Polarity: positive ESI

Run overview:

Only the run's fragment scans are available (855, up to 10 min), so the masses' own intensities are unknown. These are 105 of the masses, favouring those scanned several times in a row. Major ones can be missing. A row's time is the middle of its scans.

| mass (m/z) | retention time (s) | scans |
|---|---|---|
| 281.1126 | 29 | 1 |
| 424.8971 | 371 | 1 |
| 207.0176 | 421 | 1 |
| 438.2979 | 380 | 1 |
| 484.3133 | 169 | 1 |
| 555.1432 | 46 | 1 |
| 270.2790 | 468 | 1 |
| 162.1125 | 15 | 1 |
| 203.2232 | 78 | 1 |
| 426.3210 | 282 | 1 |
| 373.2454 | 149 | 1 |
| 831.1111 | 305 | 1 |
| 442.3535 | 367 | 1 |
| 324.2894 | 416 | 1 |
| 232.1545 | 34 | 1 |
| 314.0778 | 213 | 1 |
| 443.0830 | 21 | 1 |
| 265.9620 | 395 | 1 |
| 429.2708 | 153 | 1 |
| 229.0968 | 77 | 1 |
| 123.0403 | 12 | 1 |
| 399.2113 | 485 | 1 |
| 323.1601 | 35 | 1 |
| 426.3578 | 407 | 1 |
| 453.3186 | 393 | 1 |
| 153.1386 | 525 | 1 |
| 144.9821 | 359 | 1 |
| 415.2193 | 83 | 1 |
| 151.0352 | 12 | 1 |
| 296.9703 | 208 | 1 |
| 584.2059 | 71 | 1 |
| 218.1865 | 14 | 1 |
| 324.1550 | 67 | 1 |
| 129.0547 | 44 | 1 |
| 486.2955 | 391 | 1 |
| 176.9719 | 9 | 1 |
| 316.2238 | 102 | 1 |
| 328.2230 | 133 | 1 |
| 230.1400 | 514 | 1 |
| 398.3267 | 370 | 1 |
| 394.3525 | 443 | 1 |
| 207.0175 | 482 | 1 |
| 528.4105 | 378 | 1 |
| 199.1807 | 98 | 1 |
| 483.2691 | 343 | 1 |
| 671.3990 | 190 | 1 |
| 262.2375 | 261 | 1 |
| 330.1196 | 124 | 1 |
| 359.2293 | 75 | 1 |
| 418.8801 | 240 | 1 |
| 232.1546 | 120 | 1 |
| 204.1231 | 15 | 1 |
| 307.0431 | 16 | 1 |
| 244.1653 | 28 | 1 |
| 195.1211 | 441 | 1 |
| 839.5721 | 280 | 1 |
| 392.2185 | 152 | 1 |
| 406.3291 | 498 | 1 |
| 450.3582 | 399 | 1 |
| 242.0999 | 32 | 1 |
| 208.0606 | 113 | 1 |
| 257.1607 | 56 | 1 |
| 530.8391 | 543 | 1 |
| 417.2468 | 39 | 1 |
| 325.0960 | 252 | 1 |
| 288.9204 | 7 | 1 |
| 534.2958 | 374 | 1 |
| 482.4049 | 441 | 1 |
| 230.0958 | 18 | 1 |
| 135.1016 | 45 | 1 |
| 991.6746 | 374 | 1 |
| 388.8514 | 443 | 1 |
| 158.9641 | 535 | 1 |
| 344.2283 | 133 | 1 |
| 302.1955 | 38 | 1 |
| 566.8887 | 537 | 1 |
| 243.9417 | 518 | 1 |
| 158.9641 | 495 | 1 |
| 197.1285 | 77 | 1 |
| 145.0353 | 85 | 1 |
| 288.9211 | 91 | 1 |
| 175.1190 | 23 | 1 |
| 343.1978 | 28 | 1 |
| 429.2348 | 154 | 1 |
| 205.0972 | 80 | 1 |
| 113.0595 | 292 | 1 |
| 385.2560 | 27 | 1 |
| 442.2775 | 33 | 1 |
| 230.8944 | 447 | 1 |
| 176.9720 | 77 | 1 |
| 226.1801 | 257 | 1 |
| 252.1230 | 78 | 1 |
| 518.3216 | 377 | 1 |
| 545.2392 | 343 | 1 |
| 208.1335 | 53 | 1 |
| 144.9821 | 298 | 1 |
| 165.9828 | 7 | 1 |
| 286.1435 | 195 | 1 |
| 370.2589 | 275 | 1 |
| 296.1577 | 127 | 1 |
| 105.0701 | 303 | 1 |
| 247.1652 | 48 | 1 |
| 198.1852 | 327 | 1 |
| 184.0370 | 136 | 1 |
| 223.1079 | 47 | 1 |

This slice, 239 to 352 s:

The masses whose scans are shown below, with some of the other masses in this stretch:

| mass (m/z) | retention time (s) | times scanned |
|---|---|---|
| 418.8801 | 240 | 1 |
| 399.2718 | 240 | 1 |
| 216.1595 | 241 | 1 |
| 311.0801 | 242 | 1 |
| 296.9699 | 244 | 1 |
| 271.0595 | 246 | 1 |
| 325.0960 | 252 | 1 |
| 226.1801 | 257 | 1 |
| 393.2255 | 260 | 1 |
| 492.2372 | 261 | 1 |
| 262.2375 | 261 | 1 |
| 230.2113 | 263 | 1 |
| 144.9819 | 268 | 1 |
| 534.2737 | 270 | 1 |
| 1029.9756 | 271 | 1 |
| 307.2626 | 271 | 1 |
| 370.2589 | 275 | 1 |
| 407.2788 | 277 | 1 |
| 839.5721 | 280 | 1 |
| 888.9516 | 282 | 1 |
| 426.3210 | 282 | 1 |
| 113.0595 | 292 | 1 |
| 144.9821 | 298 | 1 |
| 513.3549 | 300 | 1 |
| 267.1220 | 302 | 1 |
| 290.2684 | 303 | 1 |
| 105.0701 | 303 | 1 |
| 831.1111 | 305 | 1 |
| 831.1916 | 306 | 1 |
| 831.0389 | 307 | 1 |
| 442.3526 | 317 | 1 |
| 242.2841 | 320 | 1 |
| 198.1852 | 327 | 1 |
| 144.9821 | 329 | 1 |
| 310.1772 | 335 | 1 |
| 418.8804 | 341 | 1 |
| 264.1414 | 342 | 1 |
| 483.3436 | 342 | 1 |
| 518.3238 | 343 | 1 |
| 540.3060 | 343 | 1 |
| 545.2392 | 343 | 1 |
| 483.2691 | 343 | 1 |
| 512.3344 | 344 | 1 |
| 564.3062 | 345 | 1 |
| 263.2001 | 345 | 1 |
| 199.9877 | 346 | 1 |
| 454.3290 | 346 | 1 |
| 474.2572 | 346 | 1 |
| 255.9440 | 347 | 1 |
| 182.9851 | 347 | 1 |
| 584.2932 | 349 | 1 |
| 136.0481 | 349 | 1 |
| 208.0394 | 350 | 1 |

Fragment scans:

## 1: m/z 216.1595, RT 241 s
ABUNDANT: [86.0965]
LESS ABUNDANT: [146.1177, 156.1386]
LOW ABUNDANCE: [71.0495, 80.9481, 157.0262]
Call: Ion C11H22NO3+, likely [M+H]+ of C11H21NO3; structure open. Class: Carboxylic acids and derivatives.
Peaks: 71.0495: C4H7O+ (loss of C7H15NO2) | 86.0965: C5H12N+ (loss of C6H10O3) | 146.1177: C7H16NO2+ (loss of C4H6O) | 156.1386: C9H18NO+ (loss of C2H4O2)

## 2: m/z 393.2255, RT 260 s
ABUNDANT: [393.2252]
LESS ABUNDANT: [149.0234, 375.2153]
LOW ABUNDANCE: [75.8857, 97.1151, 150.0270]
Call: Ion C20H34NaO6+, likely [M+Na]+ of C20H34O6; structure open.
Possible structures for C20H34O6 [M+Na]+ (probability): 0.21 6-keto-PGF1a, CCCCCC(O)C=CC1C(O)CC(O)C1CC(=O)CCCCC(=O)O | 0.06 19R-Hydroxy-PGE1, CC(O)CCCC(O)C=CC1C(O)CC(=O)C1CCCCCCC(=O)O | 0.05 O=C(O)CCCCCCC1OC1CCC1OC1CCCCCCC(=O)O | 0.04 19-hydroxyprostaglandin H1, CC(O)CCCC(O)C=CC1C2CC(OO2)C1CCCCCCC(=O)O | 0.64 not listed
Peaks: 149.0234: C8H5O3+ | 375.2153: C20H32NaO5+ (loss of H2O) | 393.2252: precursor

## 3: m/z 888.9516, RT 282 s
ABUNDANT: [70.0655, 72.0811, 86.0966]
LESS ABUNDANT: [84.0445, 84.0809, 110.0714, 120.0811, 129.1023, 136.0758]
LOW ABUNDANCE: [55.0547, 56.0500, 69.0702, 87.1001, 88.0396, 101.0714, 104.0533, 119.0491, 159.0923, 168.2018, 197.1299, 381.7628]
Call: Small ions: 159.0923 C10H11N2+, 136.0758 C8H10NO+, 129.1023 C6H13N2O+, 120.0811 C8H10N+, 110.0714 C5H8N3+, 101.0714 C4H9N2O+, 86.0966 C5H12N+, 84.0809 C5H10N+, 84.0445 C4H6NO+, 72.0811 C4H10N+, 70.0655 C4H8N+, 55.0547 C4H7+. Often a marker: 136.0758 (tyrosine immonium), 120.0811 (phenylalanine immonium), 110.0714 (histidine immonium); isomers are possible. No confident formula. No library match.

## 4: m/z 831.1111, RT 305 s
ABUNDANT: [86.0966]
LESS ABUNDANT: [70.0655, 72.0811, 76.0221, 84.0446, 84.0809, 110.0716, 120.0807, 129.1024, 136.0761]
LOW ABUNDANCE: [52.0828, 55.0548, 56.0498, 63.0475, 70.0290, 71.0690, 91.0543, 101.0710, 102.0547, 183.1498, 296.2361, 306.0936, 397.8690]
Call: Small ions: 136.0761 C8H10NO+, 129.1024 C6H13N2O+, 120.0807 C8H10N+, 110.0716 C5H8N3+, 86.0966 C5H12N+, 84.0809 C5H10N+, 84.0446 C4H6NO+, 72.0811 C4H10N+, 70.0655 C4H8N+. Often a marker: 136.0761 (tyrosine immonium), 120.0807 (phenylalanine immonium), 86.0966 (leucine or isoleucine immonium); isomers are possible. No confident formula. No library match.

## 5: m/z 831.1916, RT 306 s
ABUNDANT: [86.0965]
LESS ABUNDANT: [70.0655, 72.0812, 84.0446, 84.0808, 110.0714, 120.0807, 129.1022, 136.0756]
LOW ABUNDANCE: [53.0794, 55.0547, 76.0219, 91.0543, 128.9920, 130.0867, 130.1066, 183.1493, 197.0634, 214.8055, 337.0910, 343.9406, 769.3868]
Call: Small ions: 136.0756 C8H10NO+, 129.1022 C6H13N2O+, 120.0807 C8H10N+, 110.0714 C5H8N3+, 86.0965 C5H12N+, 84.0808 C5H10N+, 84.0446 C4H6NO+, 72.0812 C4H10N+, 70.0655 C4H8N+, 55.0547 C4H7+. Often a marker: 136.0756 (tyrosine immonium), 120.0807 (phenylalanine immonium), 110.0714 (histidine immonium); isomers are possible. No confident formula. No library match.

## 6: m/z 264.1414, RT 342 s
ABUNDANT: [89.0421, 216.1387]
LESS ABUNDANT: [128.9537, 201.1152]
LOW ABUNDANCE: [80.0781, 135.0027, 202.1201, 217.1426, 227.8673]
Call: Tentative composition C15H22NOS+.
Peaks: 89.0421: C4H9S+ (loss of C11H13NO) | 201.1152: C13H15NO+• | 216.1387: C14H18NO+ (loss of CH4S)

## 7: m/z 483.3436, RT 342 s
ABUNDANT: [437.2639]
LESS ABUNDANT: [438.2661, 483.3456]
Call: Composition C29H48NaO4+; not identified further. This ion alone may not settle the call. Some main peaks are unassigned, so the spectrum may be mixed.

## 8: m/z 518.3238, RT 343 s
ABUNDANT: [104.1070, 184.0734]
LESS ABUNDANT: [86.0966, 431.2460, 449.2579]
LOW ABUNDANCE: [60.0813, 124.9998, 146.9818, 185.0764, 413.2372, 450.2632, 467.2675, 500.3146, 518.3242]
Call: Ion C26H49NO7P+, likely [M+H]+ of C26H48NO7P; structure open. Class: Glycerophospholipids.
Peaks: 60.0813: C3H10N+ | 86.0966: C5H12N+ | 104.1070: C5H14NO+ | 124.9998: C2H6O4P+ | 184.0734: C5H15NO4P+ | 500.3146: C26H47NO6P+ (loss of H2O) | 518.3242: precursor

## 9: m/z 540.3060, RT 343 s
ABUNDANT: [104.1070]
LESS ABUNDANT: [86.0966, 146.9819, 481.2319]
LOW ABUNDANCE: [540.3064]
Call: Elutes with scan 8, and together they fit one molecule, C26H48NO7P, as [M+H]+ there and [M+Na]+ here. That would make the ion C26H48NNaO7P+.
Peaks: 86.0966: C5H12N+ | 104.1070: C5H14NO+ | 146.9819: C2H5NaO4P+ | 481.2319: C23H39NaO7P+ (loss of C3H9N) | 540.3064: precursor

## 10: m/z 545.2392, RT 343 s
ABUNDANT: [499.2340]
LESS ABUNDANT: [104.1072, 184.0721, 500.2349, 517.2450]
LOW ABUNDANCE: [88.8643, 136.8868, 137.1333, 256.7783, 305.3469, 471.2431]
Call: Precursor loses CO to 517.2450, CH2O2 to 499.2340. Candidate ion formulas, none certain: C30H33N4O6+, score 0.53. Top candidate: [M+H]+ of C30H32N4O6. If C30H33N4O6+: assigned ions: 517.2450 C29H33N4O5+, 499.2340 C29H31N4O4+, 137.1333 C10H17+, 104.1072 C5H14NO+. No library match.

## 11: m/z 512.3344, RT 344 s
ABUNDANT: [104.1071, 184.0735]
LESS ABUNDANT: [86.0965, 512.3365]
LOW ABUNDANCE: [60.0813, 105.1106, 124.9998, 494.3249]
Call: A weak lead: LPC 16:0;O, C24H50NO8P, [M+H]+.
Peaks: 60.0813: C3H10N+ | 86.0965: C5H12N+ | 104.1071: C5H14NO+ | 124.9998: C2H6O4P+ | 184.0735: C5H15NO4P+ | 494.3249: C24H49NO7P+ (loss of H2O) | 512.3365: precursor

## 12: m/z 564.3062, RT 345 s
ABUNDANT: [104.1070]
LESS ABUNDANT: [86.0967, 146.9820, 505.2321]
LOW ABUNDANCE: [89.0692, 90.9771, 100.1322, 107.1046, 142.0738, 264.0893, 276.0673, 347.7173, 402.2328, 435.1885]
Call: A weak lead: LPC 20:5, C28H48NO7P, [M+Na]+.
Peaks: 86.0967: C5H12N+ | 104.1070: C5H14NO+ | 146.9820: C2H5NaO4P+ | 505.2321: C25H39NaO7P+ (loss of C3H9N)

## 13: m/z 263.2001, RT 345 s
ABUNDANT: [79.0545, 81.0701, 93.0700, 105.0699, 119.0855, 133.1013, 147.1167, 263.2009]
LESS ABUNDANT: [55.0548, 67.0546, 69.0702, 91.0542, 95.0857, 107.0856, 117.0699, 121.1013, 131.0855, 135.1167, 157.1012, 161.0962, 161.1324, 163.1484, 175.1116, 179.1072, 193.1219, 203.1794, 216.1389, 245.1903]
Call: A weak lead: FA 17:3;O, C17H28O3, [M+H-H2O]+.
Peaks: 55.0548: C4H7+ | 67.0546: C5H7+ (loss of C12H20O2) | 69.0702: C5H9+ (loss of C12H18O2) | 79.0545: C6H7+ (loss of C11H20O2) | 81.0701: C6H9+ (loss of C11H18O2) | 91.0542: C7H7+ (loss of C10H20O2) | 93.0700: C7H9+ (loss of C10H18O2) | 95.0857: C7H11+ (loss of C10H16O2) | 105.0699: C8H9+ (loss of C9H18O2) | 107.0856: C8H11+ (loss of C9H16O2) | 117.0699: C9H9+ (loss of C8H18O2) | 119.0855: C9H11+ (loss of C8H16O2) | 121.1013: C9H13+ (loss of C8H14O2) | 131.0855: C10H11+ (loss of C7H16O2) | 133.1013: C10H13+ (loss of C7H14O2) | 135.1167: C10H15+ (loss of C7H12O2) | 147.1167: C11H15+ (loss of C6H12O2) | 161.0962: C11H13O+ (loss of C6H14O) | 161.1324: C12H17+ (loss of C5H10O2) | 163.1484: C12H19+ (loss of C5H8O2) | 175.1116: C12H15O+ (loss of C5H12O) | 179.1072: C11H15O2+ (loss of C6H12) | 193.1219: C12H17O2+ (loss of C5H10) | 203.1794: C15H23+ (loss of C2H4O2) | 245.1903: C17H25O+ (loss of H2O) | 263.2009: precursor

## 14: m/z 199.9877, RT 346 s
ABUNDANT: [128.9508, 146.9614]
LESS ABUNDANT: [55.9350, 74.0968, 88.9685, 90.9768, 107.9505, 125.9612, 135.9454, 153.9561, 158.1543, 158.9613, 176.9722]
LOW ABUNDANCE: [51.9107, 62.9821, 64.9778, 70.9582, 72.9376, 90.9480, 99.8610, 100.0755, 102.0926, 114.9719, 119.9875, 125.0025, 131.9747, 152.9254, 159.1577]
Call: Reads as inorganic or metal-containing ion.

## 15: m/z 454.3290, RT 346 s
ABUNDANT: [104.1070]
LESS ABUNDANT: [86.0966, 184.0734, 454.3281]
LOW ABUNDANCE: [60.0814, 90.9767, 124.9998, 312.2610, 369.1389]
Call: Likely the lipid LPC O-14:0 (C22H48NO6P, [M+H]+).
Peaks: 86.0966: C5H12N+ | 104.1070: C5H14NO+ | 184.0734: C5H15NO4P+ | 454.3281: precursor

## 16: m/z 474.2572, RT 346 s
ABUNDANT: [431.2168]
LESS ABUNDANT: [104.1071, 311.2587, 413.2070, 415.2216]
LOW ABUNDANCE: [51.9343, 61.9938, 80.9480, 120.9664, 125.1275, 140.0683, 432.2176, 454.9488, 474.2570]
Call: A weak lead: LPE 16:1, C21H42NO7P, [M+Na]+.
Peaks: 104.1071: C5H14NO+ | 140.0683: C5H11NNaO2+ | 311.2587: C19H35O3+ (loss of C2H7NNaO4P) | 413.2070: C19H35NaO6P+ (loss of C2H7NO) | 415.2216: C19H37NaO6P+ (loss of C2H5NO) | 431.2168: C19H37NaO7P+ (loss of C2H5N) | 474.2570: precursor

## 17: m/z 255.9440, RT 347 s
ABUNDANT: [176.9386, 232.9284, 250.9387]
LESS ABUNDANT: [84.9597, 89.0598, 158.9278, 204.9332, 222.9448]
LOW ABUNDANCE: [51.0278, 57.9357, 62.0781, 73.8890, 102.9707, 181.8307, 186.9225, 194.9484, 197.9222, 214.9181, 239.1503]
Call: Reads as inorganic or metal-containing ion.

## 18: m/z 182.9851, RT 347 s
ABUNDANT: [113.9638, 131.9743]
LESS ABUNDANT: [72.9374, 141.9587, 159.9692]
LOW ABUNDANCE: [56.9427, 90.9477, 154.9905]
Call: Reads as inorganic or metal-containing ion.

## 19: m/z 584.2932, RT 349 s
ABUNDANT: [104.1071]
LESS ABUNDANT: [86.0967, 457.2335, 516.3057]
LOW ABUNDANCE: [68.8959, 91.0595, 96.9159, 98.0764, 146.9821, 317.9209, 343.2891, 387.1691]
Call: Small ions: 104.1071 C5H14NO+, 86.0967 C5H12N+. Often a marker: 104.1071 (choline), 86.0967 (leucine or isoleucine immonium); isomers are possible. No confident formula. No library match.

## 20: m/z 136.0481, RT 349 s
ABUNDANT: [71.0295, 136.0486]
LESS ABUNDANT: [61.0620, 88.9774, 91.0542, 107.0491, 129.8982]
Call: Composition C4H7N3NaO+; not identified further. This ion alone may not settle the call.

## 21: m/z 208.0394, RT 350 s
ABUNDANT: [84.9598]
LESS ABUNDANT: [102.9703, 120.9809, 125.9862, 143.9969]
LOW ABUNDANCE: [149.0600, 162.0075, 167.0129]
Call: Reads as calcium adduct ion (CaC7H10N3O2+).

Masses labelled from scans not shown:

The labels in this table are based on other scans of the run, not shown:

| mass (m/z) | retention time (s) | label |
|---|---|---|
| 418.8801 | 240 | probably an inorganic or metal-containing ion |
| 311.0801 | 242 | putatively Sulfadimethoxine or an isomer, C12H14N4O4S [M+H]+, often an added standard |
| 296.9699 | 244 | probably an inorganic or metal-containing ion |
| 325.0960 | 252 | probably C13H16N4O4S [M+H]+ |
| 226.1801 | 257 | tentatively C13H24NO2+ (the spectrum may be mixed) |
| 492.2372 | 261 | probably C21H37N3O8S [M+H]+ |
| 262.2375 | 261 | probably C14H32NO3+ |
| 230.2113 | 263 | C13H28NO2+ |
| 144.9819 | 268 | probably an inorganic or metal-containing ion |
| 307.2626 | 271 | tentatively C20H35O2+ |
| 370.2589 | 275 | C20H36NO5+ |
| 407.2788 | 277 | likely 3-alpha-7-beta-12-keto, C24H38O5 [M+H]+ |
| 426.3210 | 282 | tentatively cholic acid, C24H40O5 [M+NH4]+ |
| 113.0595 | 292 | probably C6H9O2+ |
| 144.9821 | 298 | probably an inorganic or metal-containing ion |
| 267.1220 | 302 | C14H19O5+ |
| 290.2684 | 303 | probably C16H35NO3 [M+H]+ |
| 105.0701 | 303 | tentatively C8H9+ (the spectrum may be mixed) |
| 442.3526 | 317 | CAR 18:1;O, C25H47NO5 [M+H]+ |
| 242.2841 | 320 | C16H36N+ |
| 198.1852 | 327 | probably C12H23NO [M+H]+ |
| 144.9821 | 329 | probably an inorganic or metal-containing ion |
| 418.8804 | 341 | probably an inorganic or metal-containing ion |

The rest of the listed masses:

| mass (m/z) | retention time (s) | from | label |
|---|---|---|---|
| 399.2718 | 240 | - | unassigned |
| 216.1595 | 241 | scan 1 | probably C11H21NO3 [M+H]+ |
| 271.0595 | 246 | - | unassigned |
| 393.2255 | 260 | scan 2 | probably C20H34O6 [M+Na]+ |
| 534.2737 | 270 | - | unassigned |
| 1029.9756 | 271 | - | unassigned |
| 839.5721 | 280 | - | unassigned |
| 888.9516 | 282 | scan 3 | unassigned |
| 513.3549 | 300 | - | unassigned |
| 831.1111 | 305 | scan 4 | unassigned |
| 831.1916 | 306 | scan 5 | unassigned |
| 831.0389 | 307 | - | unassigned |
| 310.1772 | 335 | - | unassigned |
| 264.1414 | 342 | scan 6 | tentatively C15H22NOS+ |
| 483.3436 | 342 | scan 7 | probably C29H48NaO4+ (the spectrum may be mixed) |
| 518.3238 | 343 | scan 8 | probably C26H48NO7P [M+H]+ |
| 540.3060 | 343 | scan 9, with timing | probably [M+Na]+ of the molecule that gives 518.3238 (C26H48NO7P) |
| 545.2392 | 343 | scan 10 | unassigned |
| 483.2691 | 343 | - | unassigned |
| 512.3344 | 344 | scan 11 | tentatively LPC 16:0;O, C24H50NO8P [M+H]+ |
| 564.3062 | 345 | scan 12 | tentatively LPC 20:5, C28H48NO7P [M+Na]+ |
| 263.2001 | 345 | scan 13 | tentatively FA 17:3;O, C17H28O3 [M+H-H2O]+ |
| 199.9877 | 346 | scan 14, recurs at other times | probably an inorganic or metal-containing ion (perhaps background, or a peak's tail) |
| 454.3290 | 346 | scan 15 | likely LPC O-14:0, C22H48NO6P [M+H]+ |
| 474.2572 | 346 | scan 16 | tentatively LPE 16:1, C21H42NO7P [M+Na]+ |
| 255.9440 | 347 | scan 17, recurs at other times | probably an inorganic or metal-containing ion (perhaps background, or a peak's tail) |
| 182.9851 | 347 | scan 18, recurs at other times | probably an inorganic or metal-containing ion (perhaps background, or a peak's tail) |
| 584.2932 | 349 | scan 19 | unassigned |
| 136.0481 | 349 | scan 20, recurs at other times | probably C4H7N3NaO+ (perhaps background, or a peak's tail) |
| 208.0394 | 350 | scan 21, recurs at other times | probably a calcium adduct ion (perhaps background, or a peak's tail) |

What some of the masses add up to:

- At 343 s, 2 masses probably come from one molecule, C26H48NO7P: 518.3238 [M+H]+ and 540.3060 [M+Na]+.